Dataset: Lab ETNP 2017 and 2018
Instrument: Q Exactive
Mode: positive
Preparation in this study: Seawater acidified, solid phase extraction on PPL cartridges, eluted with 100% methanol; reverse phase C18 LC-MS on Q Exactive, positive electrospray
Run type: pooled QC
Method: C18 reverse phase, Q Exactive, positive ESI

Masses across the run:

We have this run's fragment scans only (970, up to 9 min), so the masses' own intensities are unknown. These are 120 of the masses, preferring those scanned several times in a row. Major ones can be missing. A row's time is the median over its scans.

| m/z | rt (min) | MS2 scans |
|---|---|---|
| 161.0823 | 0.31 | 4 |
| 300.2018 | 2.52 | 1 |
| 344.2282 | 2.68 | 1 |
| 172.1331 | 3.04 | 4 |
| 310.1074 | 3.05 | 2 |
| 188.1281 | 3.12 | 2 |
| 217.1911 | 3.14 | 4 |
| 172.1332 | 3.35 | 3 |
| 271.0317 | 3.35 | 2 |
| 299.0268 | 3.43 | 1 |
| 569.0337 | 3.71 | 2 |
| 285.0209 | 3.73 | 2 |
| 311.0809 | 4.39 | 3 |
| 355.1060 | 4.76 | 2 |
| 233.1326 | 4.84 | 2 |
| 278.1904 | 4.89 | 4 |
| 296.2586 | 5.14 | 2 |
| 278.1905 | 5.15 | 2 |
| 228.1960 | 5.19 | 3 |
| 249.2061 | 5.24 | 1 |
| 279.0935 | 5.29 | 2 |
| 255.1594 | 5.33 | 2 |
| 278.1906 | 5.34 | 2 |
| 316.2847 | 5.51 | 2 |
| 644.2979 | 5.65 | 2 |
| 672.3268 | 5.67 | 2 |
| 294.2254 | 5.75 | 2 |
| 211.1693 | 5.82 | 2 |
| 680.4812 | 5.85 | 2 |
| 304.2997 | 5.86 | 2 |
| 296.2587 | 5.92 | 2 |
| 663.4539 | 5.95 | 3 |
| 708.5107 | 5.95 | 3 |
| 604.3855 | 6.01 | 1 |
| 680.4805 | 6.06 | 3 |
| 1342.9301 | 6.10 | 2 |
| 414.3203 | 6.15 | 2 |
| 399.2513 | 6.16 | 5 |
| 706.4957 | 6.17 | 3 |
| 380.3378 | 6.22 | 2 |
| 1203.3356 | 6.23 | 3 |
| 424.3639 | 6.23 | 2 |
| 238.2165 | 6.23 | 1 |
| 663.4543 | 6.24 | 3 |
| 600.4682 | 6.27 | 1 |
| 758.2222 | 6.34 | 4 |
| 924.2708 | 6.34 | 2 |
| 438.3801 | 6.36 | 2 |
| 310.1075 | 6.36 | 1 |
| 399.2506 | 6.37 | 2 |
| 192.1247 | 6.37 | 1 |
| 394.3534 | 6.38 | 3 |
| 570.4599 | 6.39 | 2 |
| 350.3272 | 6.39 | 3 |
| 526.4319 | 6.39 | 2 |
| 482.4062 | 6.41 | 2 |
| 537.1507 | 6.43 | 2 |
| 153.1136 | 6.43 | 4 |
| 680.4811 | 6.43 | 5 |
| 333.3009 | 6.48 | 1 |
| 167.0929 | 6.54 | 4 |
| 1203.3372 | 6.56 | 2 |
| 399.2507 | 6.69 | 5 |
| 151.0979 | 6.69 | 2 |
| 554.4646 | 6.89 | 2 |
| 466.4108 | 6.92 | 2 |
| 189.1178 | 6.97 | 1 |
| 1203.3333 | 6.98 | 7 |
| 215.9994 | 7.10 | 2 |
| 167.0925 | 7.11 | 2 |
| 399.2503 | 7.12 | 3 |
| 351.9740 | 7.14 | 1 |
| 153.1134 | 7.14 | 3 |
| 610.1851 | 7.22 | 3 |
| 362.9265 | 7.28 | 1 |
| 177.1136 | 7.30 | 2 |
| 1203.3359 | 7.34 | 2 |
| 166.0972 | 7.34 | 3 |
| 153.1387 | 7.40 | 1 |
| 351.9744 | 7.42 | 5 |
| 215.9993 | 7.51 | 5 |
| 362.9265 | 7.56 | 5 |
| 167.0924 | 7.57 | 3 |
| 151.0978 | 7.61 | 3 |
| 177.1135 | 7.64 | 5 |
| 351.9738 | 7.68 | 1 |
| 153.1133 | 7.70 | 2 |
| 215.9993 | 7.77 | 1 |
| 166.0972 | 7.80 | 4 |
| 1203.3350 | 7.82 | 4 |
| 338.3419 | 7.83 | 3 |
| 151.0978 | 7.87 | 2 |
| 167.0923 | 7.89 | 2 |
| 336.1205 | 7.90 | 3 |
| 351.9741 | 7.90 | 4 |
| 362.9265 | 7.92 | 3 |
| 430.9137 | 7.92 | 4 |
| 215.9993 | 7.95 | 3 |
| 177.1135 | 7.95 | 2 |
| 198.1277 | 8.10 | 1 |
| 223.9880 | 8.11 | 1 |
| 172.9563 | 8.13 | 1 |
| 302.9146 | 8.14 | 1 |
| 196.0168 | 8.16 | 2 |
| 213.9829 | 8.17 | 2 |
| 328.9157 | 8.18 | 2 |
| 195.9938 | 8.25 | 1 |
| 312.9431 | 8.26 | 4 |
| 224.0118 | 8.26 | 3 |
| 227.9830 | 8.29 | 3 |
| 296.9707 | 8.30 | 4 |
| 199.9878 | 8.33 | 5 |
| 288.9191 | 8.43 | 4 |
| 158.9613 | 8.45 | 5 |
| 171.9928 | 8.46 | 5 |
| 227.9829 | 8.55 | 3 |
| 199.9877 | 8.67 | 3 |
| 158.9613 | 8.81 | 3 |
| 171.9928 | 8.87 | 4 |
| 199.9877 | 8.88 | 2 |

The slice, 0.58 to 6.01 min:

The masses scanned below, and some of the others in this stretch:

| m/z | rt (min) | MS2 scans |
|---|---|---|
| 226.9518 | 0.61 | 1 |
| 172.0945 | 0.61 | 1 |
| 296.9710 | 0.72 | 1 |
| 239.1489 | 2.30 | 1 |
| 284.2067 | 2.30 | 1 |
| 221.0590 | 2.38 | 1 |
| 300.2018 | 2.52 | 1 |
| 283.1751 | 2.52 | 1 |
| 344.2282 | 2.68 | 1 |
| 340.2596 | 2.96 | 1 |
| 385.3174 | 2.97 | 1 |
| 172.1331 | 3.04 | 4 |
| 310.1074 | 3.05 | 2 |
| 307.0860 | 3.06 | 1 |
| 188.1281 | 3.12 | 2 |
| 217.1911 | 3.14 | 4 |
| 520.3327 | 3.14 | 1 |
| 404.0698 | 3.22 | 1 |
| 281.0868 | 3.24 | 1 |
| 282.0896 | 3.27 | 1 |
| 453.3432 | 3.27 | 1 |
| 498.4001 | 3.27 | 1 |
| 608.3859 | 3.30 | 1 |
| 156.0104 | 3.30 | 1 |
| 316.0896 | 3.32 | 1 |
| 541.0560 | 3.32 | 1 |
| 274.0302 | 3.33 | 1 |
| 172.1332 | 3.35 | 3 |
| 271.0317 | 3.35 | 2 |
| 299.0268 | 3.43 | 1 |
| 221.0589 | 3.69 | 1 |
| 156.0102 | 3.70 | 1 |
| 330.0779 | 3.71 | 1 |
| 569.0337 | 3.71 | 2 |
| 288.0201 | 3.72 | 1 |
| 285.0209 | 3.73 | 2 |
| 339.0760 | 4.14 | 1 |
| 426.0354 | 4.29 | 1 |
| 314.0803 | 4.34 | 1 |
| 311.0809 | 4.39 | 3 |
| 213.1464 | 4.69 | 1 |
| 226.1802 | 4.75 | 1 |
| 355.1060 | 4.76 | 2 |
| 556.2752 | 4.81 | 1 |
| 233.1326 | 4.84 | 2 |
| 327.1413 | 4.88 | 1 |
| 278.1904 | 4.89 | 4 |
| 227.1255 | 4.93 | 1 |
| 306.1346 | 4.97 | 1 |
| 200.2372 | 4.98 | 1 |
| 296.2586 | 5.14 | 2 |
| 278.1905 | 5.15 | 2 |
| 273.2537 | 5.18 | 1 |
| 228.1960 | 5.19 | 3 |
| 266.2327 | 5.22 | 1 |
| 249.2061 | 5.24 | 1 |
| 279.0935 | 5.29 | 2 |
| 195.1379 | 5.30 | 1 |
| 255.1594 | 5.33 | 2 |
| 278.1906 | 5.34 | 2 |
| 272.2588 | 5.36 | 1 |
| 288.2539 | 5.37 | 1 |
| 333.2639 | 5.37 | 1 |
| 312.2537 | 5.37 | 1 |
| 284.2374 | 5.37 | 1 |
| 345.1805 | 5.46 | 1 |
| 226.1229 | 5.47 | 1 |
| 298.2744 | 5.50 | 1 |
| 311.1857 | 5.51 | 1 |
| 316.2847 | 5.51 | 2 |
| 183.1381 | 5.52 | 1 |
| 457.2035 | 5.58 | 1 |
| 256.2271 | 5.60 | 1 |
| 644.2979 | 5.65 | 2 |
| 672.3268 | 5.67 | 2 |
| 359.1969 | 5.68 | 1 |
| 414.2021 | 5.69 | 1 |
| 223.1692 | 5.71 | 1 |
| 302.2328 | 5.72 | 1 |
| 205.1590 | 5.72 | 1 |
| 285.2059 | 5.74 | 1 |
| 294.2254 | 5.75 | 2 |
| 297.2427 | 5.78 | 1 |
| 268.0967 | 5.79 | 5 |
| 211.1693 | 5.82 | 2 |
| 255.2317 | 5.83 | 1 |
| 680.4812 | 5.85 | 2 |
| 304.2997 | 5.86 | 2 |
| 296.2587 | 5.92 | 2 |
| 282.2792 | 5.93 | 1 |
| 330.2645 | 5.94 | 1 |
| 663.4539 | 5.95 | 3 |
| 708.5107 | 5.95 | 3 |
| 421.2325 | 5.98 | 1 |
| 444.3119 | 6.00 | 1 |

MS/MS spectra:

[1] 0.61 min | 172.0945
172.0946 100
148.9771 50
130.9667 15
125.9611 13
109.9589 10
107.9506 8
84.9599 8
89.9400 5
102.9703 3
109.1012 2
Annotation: Reads as inorganic or metal-containing ion.

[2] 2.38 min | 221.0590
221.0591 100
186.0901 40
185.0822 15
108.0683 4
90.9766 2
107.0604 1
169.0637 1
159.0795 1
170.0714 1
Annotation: Likely formula C10H9ClN4 ([M+H]+, ion C10H10ClN4+).
Ranked candidates for C10H9ClN4 [M+H]+:
- 4-N-(6-chloropyridazin-3-yl)benzene-1,4-diamine, Nc1ccc(Nc2ccc(Cl)nn2)cc1: 0.22
- Nc1ccc(Nc2nccc(Cl)n2)cc1 (in silico): 0.03
- not listed: 0.75
Assigned peaks:
- m/z 185.0822 C10H9N4+ (HCl lost)
- m/z 186.0901 C10H10N4+•
- m/z 221.0591 C10H10ClN4+ (precursor)

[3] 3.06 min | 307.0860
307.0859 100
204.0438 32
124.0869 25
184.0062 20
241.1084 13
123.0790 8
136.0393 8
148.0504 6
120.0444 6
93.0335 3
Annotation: [M+H]+ of C13H14N4O3S; a weak lead is Cc1cc(C)nc(NS(=O)(=O)c2ccc(NC=O)cc2)n1 or something close to it. Likely class: Benzene and substituted derivatives.
Ranked candidates for C13H14N4O3S [M+H]+:
- Cc1cc(C)nc(NS(=O)(=O)c2ccc(NC=O)cc2)n1: 0.43
- not listed: 0.57
Assigned peaks:
- m/z 93.0335 C6H5O+
- m/z 120.0444 C7H6NO+ (C6H9N3O2S lost)
- m/z 123.0790 C6H9N3+•
- m/z 124.0869 C6H10N3+ (C7H5NO3S lost)
- m/z 136.0393 C7H6NO2+ (C6H9N3OS lost)
- m/z 148.0504 C7H6N3O+ (C6H9NO2S lost)
- m/z 184.0062 C7H6NO3S+ (C6H9N3 lost)
- m/z 204.0438 C6H10N3O3S+ (C7H5N lost)
- m/z 241.1084 C13H13N4O+ (H2O2S lost)
- m/z 307.0859 C13H15N4O3S+ (precursor)

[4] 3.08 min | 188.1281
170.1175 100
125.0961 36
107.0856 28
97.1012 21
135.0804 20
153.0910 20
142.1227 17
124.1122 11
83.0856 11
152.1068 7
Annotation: [M+H]+ of C9H17NO3; best candidate, uncertain: 9-amino-9-oxononanoic acid, NC(=O)CCCCCCCC(=O)O. Likely class: Fatty Acyls.
Ranked candidates for C9H17NO3 [M+H]+:
- 9-amino-9-oxononanoic acid, NC(=O)CCCCCCCC(=O)O: 0.53
- 8-amino-7-oxononanoic acid, CC(N)C(=O)CCCCCC(=O)O: 0.07
- 8-amino-2-methyl-8-oxooctanoic acid, CC(CCCCCC(N)=O)C(=O)O: 0.05
- not listed: 0.35
Assigned peaks:
- m/z 83.0856 C6H11+ (C3H7NO3 lost)
- m/z 97.1012 C7H13+ (C2H5NO3 lost)
- m/z 107.0856 C8H11+
- m/z 124.1122 C8H14N+ (CH2O2 + H2O lost)
- m/z 125.0961 C8H13O+ (CH5NO2 lost)
- m/z 135.0804 C9H11O+ (2 H2O + NH3 lost)
- m/z 142.1227 C8H16NO+ (CH2O2 lost)
- m/z 152.1068 C9H14NO+ (2 H2O lost)
- m/z 153.0910 C9H13O2+ (H2O + NH3 lost)
- m/z 170.1175 C9H16NO2+ (H2O lost)

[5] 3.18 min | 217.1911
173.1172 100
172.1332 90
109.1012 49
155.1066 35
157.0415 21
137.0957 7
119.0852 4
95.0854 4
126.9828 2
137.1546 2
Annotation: Losses from the precursor: C2H7N to 172.1332. Fragments with one fitting formula: 172.1332 C9H18NO2+, 109.1012 C8H13+. No formula scored well. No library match.

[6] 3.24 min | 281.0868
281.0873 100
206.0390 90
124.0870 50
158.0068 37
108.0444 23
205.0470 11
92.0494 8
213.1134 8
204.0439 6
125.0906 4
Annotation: Fragments with one fitting formula: 124.0870 C6H10N3+, 108.0444 C6H6NO+, 92.0494 C6H6N+. No formula scored well. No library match.

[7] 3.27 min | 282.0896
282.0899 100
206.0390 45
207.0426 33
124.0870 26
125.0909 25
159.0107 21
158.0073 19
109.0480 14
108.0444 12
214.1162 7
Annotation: Fragments with one fitting formula: 124.0870 C6H10N3+, 108.0444 C6H6NO+. No formula scored well. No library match.

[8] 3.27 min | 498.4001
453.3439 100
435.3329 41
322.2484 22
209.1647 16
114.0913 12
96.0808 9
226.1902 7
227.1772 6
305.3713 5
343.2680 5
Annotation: Fragments with one fitting formula: 114.0913 C6H12NO+, 96.0808 C6H10N+. No formula scored well. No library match.

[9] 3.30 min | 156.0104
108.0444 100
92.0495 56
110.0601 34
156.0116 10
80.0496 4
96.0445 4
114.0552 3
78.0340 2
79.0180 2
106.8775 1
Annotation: Fragments with one fitting formula: 108.0444 C6H6NO+, 92.0495 C6H6N+. No formula scored well. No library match.

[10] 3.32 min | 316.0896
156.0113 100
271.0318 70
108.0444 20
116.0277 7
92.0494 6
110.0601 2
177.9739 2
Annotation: Losses from the precursor: C2H7N to 271.0318. Fragments with one fitting formula: 108.0444 C6H6NO+, 92.0494 C6H6N+. No formula scored well. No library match.

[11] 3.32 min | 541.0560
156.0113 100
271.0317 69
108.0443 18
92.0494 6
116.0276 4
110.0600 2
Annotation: Possibly a dimer of the ion at 271.0317. Fragments with one fitting formula: 108.0443 C6H6NO+, 92.0494 C6H6N+. No formula scored well. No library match.

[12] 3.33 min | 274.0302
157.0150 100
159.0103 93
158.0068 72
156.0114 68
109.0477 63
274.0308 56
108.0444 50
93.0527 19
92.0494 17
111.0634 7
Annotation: Fragments with one fitting formula: 92.0494 C6H6N+. No formula scored well. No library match.

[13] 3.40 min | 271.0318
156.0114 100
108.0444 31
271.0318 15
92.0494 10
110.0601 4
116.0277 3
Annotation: [M+H]+ of sulfamethizole (C9H10N4O2S2); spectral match. Cc1nnc(NS(=O)(=O)c2ccc(N)cc2)s1. Belongs to Benzenoids > Benzene and substituted derivatives.
Assigned peaks:
- m/z 92.0494 C6H6N+ from *c1ccc(N)cc1
- m/z 108.0444 C6H6NO+ (C3H5N3OS2 lost)
- m/z 110.0601 C6H8NO+ (C3H3N3OS2 lost)
- m/z 116.0277 C3H6N3S+ (C6H5NO2S lost)
- m/z 156.0114 C6H6NO2S+ from *S(=O)(=O)c1ccc(N)cc1
- m/z 271.0318 C9H11N4O2S2+ (precursor)

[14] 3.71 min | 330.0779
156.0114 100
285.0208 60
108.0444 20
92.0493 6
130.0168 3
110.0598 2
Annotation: Losses from the precursor: C2H7N to 285.0208. Fragments with one fitting formula: 108.0444 C6H6NO+, 92.0493 C6H6N+. No formula scored well. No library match.

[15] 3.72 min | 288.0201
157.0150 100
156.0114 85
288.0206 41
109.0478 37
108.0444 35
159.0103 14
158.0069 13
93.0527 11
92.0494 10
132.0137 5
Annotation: [M+H]+ of C10H10ClN3O3S; a weak lead is Cc1onc(NS(=O)(=O)c2ccc(N)cc2)c1Cl or something close to it.
Ranked candidates for C10H10ClN3O3S [M+H]+:
- Cc1onc(NS(=O)(=O)c2ccc(N)cc2)c1Cl: 0.42
- not listed: 0.58
Assigned peaks:
- m/z 92.0494 C6H6N+ (C4H5ClN2O3S lost)
- m/z 108.0444 C6H6NO+ (C4H5ClN2O2S lost)
- m/z 156.0114 C6H6NO2S+ (C4H5ClN2O lost)
- m/z 159.0103 C6H7O3S+ (C4H4ClN3 lost)
- m/z 288.0206 C10H11ClN3O3S+ (precursor)

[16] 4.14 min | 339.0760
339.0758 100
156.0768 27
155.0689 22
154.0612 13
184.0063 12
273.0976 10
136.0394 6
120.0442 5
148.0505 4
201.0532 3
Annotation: [M+H]+ of C13H14N4O5S; a weak lead is COc1cc(NS(=O)(=O)c2ccc(NC=O)cc2)nc(OC)n1 or something close to it. Likely class: Benzene and substituted derivatives.
Ranked candidates for C13H14N4O5S [M+H]+:
- COc1cc(NS(=O)(=O)c2ccc(NC=O)cc2)nc(OC)n1: 0.31
- COc1cc(OC)nc(NS(=O)(=O)c2ccc(NC=O)cc2)n1 (in silico): 0.06
- not listed: 0.63
Assigned peaks:
- m/z 120.0442 C7H6NO+
- m/z 136.0394 C7H6NO2+
- m/z 148.0505 C7H6N3O+ (C6H9NO4S lost)
- m/z 154.0612 C6H8N3O2+ (C7H7NO3S lost)
- m/z 155.0689 C6H9N3O2+•
- m/z 156.0768 C6H10N3O2+ (C7H5NO3S lost)
- m/z 184.0063 C7H6NO3S+ (C6H9N3O2 lost)
- m/z 273.0976 C13H13N4O3+ (H2O2S lost)
- m/z 339.0758 C13H15N4O5S+ (precursor)

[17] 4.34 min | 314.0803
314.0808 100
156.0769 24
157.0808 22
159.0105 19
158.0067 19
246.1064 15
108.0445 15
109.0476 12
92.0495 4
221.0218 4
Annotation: Fragments with one fitting formula: 156.0769 C6H10N3O2+, 108.0445 C6H6NO+, 92.0495 C6H6N+. No formula scored well. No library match.

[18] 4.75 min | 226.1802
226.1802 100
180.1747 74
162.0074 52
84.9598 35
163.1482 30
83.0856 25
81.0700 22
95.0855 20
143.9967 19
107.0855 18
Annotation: Best ion formula, uncertain: C13H24NO2+.
Assigned peaks:
- m/z 81.0700 C6H9+ (C7H15NO2 lost)
- m/z 83.0856 C6H11+ (C7H13NO2 lost)
- m/z 95.0855 C7H11+ (C6H13NO2 lost)
- m/z 107.0855 C8H11+ (C5H13NO2 lost)
- m/z 163.1482 C12H19+ (CH5NO2 lost)
- m/z 180.1747 C12H22N+ (CH2O2 lost)
- m/z 226.1802 C13H24NO2+ (precursor)

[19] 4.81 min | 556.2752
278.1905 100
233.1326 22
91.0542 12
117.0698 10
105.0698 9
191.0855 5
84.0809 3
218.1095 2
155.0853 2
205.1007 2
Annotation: Tentative formulas, best first: C27H42NO11+ 0.87. Under C27H42NO11+: fragment formulas: 278.1905 C20H24N+, 233.1326 C18H17+, 191.0855 C15H11+, 117.0698 C9H9+, 105.0698 C8H9+, 91.0542 C7H7+. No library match.

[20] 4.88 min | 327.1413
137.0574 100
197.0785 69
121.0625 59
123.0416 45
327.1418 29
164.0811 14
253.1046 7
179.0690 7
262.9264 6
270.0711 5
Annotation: Likely formula C14H24O7 ([M+Na]+, ion C14H24NaO7+).
Assigned peaks:
- m/z 121.0625 C6H10NaO+
- m/z 123.0416 C5H8NaO2+
- m/z 137.0574 C6H10NaO2+ (C8H14O5 lost)
- m/z 197.0785 C8H14NaO4+ (C6H10O3 lost)
- m/z 253.1046 C11H18NaO5+ (C3H6O2 lost)
- m/z 327.1418 C14H24NaO7+ (precursor)

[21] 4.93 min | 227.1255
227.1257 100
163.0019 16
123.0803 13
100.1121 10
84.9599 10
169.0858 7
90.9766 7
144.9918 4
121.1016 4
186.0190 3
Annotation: Best ion formula, uncertain: C10H20NaO4+. The call may need more than this one scan.

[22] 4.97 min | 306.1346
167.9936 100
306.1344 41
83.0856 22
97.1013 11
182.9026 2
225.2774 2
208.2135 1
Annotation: Best ion formula, uncertain: C17H24NS2+.
Assigned peaks:
- m/z 83.0856 C6H11+
- m/z 97.1013 C7H13+
- m/z 167.9936 C7H6NS2+ (C10H18 lost)
- m/z 306.1344 C17H24NS2+ (precursor)

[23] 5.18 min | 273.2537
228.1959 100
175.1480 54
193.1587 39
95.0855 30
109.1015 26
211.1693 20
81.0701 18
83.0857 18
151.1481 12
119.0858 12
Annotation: Losses from the precursor: C2H7N to 228.1959. Fragments with one fitting formula: 151.1481 C11H19+, 109.1015 C8H13+, 95.0855 C7H11+, 83.0857 C6H11+, 81.0701 C6H9+. Tentative formulas, best first: C15H33N2O2+ 0.10. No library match.

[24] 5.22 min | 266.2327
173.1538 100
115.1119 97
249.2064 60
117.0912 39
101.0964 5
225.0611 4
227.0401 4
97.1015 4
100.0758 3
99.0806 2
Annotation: [M+NH4]+ of C13H28O4, probably Tri(propylene glycol) butyl ether, CCCCOCC(C)OCC(C)OCC(C)O. Likely class: Organooxygen compounds.
Ranked candidates for C13H28O4 [M+NH4]+:
- Tri(propylene glycol) butyl ether, CCCCOCC(C)OCC(C)OCC(C)O: 0.71
- 3-[3-(3-butoxypropoxy)propoxy]propan-1-ol, CCCCOCCCOCCCOCCCO: 0.08
- not listed: 0.21
Assigned peaks:
- m/z 101.0964 C6H13O+
- m/z 115.1119 C7H15O+ from *C(C)COCCCC
- m/z 117.0912 C6H13O2+ from *CC(C)OCC(C)O
- m/z 173.1538 C10H21O2+ from *C(C)COC(C)COCCCC
- m/z 249.2064 C13H29O4+ (NH3 lost)

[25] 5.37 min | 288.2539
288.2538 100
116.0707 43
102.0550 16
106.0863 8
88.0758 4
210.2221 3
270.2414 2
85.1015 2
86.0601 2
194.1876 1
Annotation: [M+H]+ of C16H33NO3; a weak lead is 2-(dodecylamino)-3-hydroxybutanoic acid, CCCCCCCCCCCCNC(C(=O)O)C(C)O or something close to it.
Assigned peaks:
- m/z 85.1015 C6H13+
- m/z 86.0601 C4H8NO+
- m/z 88.0758 C4H10NO+
- m/z 102.0550 C4H8NO2+ (C12H26O lost)
- m/z 106.0863 C4H12NO2+ (C12H22O lost)
- m/z 116.0707 C5H10NO2+ (C11H24O lost)
- m/z 210.2221 C14H28N+ (C2H6O3 lost)
- m/z 288.2538 C16H34NO3+ (precursor)

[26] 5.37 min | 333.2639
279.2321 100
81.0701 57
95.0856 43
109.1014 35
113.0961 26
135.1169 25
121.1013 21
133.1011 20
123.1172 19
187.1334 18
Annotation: Likely formula C18H36O5 ([M+H]+, ion C18H37O5+). Likely class: Fatty Acyls.
Ranked candidates for C18H36O5 [M+H]+:
- 9,11,12-trihydroxyoctadecanoic acid, CCCCCCC(O)C(O)CC(O)CCCCCCCC(=O)O: 0.09
- 10,11,12-trihydroxyoctadecanoic acid, CCCCCCC(O)C(O)C(O)CCCCCCCCC(=O)O: 0.06
- 9,10,12-trihydroxyoctadecanoic acid, CCCCCCC(O)CC(O)C(O)CCCCCCCC(=O)O: 0.05
- not listed: 0.80
Assigned peaks:
- m/z 81.0701 C6H9+
- m/z 95.0856 C7H11+
- m/z 109.1014 C8H13+
- m/z 113.0961 C7H13O+
- m/z 121.1013 C9H13+
- m/z 123.1172 C9H15+
- m/z 133.1011 C10H13+
- m/z 135.1169 C10H15+
- m/z 187.1334 C10H19O3+ (C8H18O2 lost)
- m/z 279.2321 C18H31O2+ (3 H2O lost)

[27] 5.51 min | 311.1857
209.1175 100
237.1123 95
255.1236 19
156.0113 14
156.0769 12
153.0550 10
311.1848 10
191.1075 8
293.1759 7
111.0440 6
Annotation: Likely formula C17H26O5 ([M+H]+, ion C17H27O5+).
Assigned peaks:
- m/z 111.0440 C6H7O2+
- m/z 153.0550 C8H9O3+ (C9H18O2 lost)
- m/z 191.1075 C12H15O2+ (C5H12O3 lost)
- m/z 209.1175 C12H17O3+ (C5H10O2 lost)
- m/z 237.1123 C13H17O4+ (C4H10O lost)
- m/z 255.1236 C13H19O5+ (C4H8 lost)
- m/z 293.1759 C17H25O4+ (H2O lost)
- m/z 311.1848 C17H27O5+ (precursor)

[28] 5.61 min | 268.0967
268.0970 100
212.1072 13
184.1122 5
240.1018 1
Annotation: Composition C16H14NO3+; not identified further. Likely class: Coumarins and derivatives.
Assigned peaks:
- m/z 184.1122 C13H14N+ (C3O3 lost)
- m/z 212.1072 C14H14NO+ (C2O2 lost)
- m/z 240.1018 C15H14NO2+ (CO lost)
- m/z 268.0970 C16H14NO3+ (precursor)

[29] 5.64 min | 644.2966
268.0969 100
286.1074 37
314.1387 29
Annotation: Best ion formula, uncertain: C36H42N3O8+. This ion alone may not settle the call.
Assigned peaks:
- m/z 268.0969 C16H14NO3+
- m/z 286.1074 C16H16NO4+
- m/z 314.1387 C18H20NO4+

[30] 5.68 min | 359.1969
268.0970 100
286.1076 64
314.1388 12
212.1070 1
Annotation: Best ion formula, uncertain: C20H27N2O4+. Much of the strong signal is not assigned to this ion.

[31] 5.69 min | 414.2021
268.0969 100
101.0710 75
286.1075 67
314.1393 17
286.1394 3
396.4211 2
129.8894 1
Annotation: Tentative formulas, best first: C22H28N3O5+ 0.86. Top candidate: [M+H]+ of C22H27N3O5. Under C22H28N3O5+: peaks explained: 314.1393 C18H20NO4+, 286.1075 C16H16NO4+, 268.0969 C16H14NO3+, 101.0710 C4H9N2O+. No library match.

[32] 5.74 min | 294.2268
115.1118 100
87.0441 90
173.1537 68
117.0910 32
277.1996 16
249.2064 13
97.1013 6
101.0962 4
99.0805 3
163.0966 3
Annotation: Likely formula C14H28O5 ([M+NH4]+, ion C14H32NO5+).
Ranked candidates for C14H28O5 [M+NH4]+:
- 2-[2-(2-butoxypropoxy)propoxy]propyl formate, CCCCOC(C)COC(C)COC(C)COC=O: 0.09
- CCCCOCC(C)OCC(C)OCC(C)OC=O (in silico): 0.07
- CCCCOCCCOCCCOCCCOC=O (in silico): 0.03
- 2-[2-(2-butan-2-yloxypropoxy)propoxy]propyl formate, CCC(C)OC(C)COC(C)COC(C)COC=O: 0.03
- not listed: 0.78
Assigned peaks:
- m/z 87.0441 C4H7O2+
- m/z 97.1013 C7H13+
- m/z 101.0962 C6H13O+ (C8H19NO4 lost)
- m/z 115.1118 C7H15O+ (C7H17NO4 lost)
- m/z 117.0910 C6H13O2+ (C8H19NO3 lost)
- m/z 173.1537 C10H21O2+ (C4H11NO3 lost)
- m/z 249.2064 C13H29O4+ (CH3NO lost)

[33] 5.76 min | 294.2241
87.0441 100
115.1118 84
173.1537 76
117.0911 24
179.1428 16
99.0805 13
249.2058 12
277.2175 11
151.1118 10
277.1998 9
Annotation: Fragments with one fitting formula: 87.0441 C4H7O2+. No formula scored well. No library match.

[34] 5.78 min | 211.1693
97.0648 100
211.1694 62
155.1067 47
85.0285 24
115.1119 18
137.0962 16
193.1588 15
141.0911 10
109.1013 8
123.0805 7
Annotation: Composition C13H23O2+; not identified further.
Assigned peaks:
- m/z 85.0285 C4H5O2+ (C9H18 lost)
- m/z 97.0648 C6H9O+ (C7H14O lost)
- m/z 109.1013 C8H13+ (C5H10O2 lost)
- m/z 115.1119 C7H15O+ (C6H8O lost)
- m/z 123.0805 C8H11O+ (C5H12O lost)
- m/z 137.0962 C9H13O+ (C4H10O lost)
- m/z 141.0911 C8H13O2+ (C5H10 lost)
- m/z 155.1067 C9H15O2+ (C4H8 lost)
- m/z 193.1588 C13H21O+ (H2O lost)
- m/z 211.1694 C13H23O2+ (precursor)

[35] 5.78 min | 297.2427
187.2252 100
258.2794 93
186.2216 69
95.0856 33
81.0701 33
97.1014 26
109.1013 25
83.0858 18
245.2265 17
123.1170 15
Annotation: Composition C18H33O3+; not identified further.

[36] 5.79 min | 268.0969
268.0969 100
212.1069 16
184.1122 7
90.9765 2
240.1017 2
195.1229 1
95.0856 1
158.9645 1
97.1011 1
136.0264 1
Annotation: Best ion formula, uncertain: C16H14NO3+. Likely class: Coumarins and derivatives.
Assigned peaks:
- m/z 184.1122 C13H14N+ (C3O3 lost)
- m/z 212.1069 C14H14NO+ (C2O2 lost)
- m/z 240.1017 C15H14NO2+ (CO lost)
- m/z 268.0969 C16H14NO3+ (precursor)

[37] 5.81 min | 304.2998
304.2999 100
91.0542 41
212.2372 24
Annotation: [M]+ of C21H38N: Benzododecinium, CCCCCCCCCCCC[N+](C)(C)Cc1ccccc1, or an isomer much like it. Likely class: Benzene and substituted derivatives.
Assigned peaks:
- m/z 91.0542 C7H7+
- m/z 212.2372 C14H30N+ (C7H8 lost)
- m/z 304.2999 C21H38N+ (precursor)

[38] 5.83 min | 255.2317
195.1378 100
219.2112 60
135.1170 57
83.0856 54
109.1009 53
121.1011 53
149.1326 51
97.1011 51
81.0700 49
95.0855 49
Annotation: Composition C16H31O2+; not identified further. Likely class: Fatty Acyls.
Assigned peaks:
- m/z 81.0700 C6H9+ (C10H22O2 lost)
- m/z 83.0856 C6H11+ (C10H20O2 lost)
- m/z 95.0855 C7H11+ (C9H20O2 lost)
- m/z 97.1011 C7H13+ (C9H18O2 lost)
- m/z 109.1009 C8H13+ (C8H18O2 lost)
- m/z 121.1011 C9H13+
- m/z 135.1170 C10H15+
- m/z 219.2112 C16H27+ (2 H2O lost)

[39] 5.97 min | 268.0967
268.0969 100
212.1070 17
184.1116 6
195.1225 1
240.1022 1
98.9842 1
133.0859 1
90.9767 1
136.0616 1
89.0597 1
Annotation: Composition C16H14NO3+; not identified further. Likely class: Coumarins and derivatives.
Assigned peaks:
- m/z 184.1116 C13H14N+ (C3O3 lost)
- m/z 212.1070 C14H14NO+ (C2O2 lost)
- m/z 240.1022 C15H14NO2+ (CO lost)
- m/z 268.0969 C16H14NO3+ (precursor)

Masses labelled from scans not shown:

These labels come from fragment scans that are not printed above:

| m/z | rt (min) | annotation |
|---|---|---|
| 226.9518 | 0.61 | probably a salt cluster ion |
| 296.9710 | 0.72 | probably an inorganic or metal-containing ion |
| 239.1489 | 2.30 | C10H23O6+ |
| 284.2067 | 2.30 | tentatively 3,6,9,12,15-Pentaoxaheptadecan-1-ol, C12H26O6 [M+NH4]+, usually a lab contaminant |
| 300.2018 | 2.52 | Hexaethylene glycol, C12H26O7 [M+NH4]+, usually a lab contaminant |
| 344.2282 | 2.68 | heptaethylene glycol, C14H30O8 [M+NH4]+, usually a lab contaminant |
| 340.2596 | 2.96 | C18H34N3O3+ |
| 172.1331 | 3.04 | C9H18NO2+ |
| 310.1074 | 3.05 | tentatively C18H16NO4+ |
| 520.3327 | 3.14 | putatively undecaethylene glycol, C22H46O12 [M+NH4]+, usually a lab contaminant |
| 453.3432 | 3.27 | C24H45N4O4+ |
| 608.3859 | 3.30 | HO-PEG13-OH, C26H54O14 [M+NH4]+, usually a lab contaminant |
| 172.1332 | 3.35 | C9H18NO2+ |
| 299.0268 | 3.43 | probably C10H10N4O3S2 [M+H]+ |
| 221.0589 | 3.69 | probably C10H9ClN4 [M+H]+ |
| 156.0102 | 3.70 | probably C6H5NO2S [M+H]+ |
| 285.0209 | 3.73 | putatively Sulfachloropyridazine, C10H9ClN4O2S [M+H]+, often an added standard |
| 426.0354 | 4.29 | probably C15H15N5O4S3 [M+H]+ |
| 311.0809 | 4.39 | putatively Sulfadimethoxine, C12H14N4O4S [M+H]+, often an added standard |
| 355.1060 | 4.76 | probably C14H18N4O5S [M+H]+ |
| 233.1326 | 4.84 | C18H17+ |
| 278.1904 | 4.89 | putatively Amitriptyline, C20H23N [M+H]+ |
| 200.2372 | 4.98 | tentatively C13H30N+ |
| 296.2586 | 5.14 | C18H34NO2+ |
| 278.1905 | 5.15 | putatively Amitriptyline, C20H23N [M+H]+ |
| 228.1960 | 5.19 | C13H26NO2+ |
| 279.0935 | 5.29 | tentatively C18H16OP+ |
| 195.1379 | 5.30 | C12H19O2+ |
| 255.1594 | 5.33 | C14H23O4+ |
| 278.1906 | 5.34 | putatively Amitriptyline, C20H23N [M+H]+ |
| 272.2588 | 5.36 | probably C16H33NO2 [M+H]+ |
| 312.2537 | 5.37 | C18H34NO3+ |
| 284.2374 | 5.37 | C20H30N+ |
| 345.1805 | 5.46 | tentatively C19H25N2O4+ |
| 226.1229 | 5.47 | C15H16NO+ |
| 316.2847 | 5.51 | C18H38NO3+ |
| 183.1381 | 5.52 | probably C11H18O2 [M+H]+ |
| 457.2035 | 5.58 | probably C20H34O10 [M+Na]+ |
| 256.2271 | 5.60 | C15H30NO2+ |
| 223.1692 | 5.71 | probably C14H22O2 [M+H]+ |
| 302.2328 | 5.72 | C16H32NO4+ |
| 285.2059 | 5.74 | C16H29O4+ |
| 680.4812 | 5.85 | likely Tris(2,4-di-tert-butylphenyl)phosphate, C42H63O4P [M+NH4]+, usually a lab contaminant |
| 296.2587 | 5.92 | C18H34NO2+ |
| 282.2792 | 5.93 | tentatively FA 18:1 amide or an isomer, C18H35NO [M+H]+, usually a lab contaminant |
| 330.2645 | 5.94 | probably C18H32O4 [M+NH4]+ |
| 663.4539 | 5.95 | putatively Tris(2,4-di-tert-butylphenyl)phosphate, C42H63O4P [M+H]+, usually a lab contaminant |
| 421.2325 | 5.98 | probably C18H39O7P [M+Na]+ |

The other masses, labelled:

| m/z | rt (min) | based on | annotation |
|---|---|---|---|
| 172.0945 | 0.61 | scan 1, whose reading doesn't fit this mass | unknown |
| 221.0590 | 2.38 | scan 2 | probably C10H9ClN4 [M+H]+ |
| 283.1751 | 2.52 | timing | probably [M+H]+ of the molecule that gives 300.2018 (Hexaethylene glycol), usually a lab contaminant |
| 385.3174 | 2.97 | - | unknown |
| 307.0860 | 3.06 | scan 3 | tentatively Cc1cc(C)nc(NS(=O)(=O)c2ccc(NC=O)cc2)n1 or an isomer, C13H14N4O3S [M+H]+ |
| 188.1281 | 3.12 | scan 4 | tentatively 9-amino-9-oxononanoic acid, C9H17NO3 [M+H]+ |
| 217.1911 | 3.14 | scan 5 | unknown |
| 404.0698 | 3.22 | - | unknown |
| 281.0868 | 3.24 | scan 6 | unknown |
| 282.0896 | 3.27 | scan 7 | unknown |
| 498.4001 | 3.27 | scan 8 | unknown |
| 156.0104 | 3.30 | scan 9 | unknown |
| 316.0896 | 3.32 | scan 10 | unknown |
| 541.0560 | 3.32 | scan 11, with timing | probably [2M+H]+ of the molecule that gives 271.0317 (putatively sulfamethizole), often an added standard |
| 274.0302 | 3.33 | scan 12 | unknown |
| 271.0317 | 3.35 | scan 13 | putatively sulfamethizole, C9H10N4O2S2 [M+H]+, often an added standard |
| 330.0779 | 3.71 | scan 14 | unknown |
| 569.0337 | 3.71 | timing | probably [2M+H]+ of the molecule that gives 285.0209 (putatively Sulfachloropyridazine), often an added standard |
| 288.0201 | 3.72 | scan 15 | tentatively Cc1onc(NS(=O)(=O)c2ccc(N)cc2)c1Cl or an isomer, C10H10ClN3O3S [M+H]+, often an added standard |
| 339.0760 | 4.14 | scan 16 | tentatively COc1cc(NS(=O)(=O)c2ccc(NC=O)cc2)nc(OC)n1 or an isomer, C13H14N4O5S [M+H]+ |
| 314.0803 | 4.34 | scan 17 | unknown |
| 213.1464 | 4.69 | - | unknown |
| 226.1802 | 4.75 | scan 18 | tentatively C13H24NO2+ |
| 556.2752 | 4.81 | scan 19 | unknown |
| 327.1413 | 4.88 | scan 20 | probably C14H24O7 [M+Na]+ |
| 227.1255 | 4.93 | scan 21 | tentatively C10H20NaO4+ |
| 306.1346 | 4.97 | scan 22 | tentatively C17H24NS2+ |
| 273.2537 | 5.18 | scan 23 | unknown |
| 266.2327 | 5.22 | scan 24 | likely Tri(propylene glycol) butyl ether, C13H28O4 [M+NH4]+, usually a lab contaminant |
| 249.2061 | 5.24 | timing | probably [M+H]+ of the molecule that gives 266.2327 (likely Tri(propylene glycol) butyl ether), usually a lab contaminant |
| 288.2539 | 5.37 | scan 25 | tentatively 2-(dodecylamino)-3-hydroxybutanoic acid or an isomer, C16H33NO3 [M+H]+ |
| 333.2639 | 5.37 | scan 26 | probably C18H36O5 [M+H]+ |
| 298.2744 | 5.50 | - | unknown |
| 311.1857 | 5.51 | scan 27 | probably C17H26O5 [M+H]+ |
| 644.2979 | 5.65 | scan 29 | tentatively C36H42N3O8+ |
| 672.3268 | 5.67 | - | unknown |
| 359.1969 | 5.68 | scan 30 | tentatively C20H27N2O4+ (the spectrum may be mixed) |
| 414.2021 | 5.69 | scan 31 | unknown |
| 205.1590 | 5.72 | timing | probably [M+H-H2O]+ of the molecule that gives 223.1692 (C14H22O2) |
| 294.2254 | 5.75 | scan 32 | probably C14H28O5 [M+NH4]+ |
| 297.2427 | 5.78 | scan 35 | probably C18H33O3+ |
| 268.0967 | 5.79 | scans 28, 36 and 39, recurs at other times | C16H14NO3+ (perhaps background, or a peak's tail) |
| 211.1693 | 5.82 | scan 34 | C13H23O2+ |
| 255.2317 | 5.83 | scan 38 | C16H31O2+ |
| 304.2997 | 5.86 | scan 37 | Benzododecinium or an isomer, C21H38N [M]+, usually a lab contaminant |
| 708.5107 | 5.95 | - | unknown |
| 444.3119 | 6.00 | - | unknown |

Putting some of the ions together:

- At 2.52 min, 2 masses probably come from one molecule, Hexaethylene glycol (C12H26O7), usually a lab contaminant: 300.2018 [M+NH4]+ and 283.1751 [M+H]+.
- At 3.35 min, 2 masses probably come from one molecule, putatively sulfamethizole (C9H10N4O2S2), often an added standard: 271.0317 [M+H]+ and 541.0560 [2M+H]+.
- At 3.73 min, 2 masses probably come from one molecule, putatively Sulfachloropyridazine (C10H9ClN4O2S), often an added standard: 285.0209 [M+H]+ and 569.0337 [2M+H]+.
- At 5.22 min, 2 masses probably come from one molecule, likely Tri(propylene glycol) butyl ether (C13H28O4), usually a lab contaminant: 266.2327 [M+NH4]+ and 249.2061 [M+H]+.
- At 5.71 min, 2 masses probably come from one molecule, C14H22O2: 223.1692 [M+H]+ and 205.1590 [M+H-H2O]+.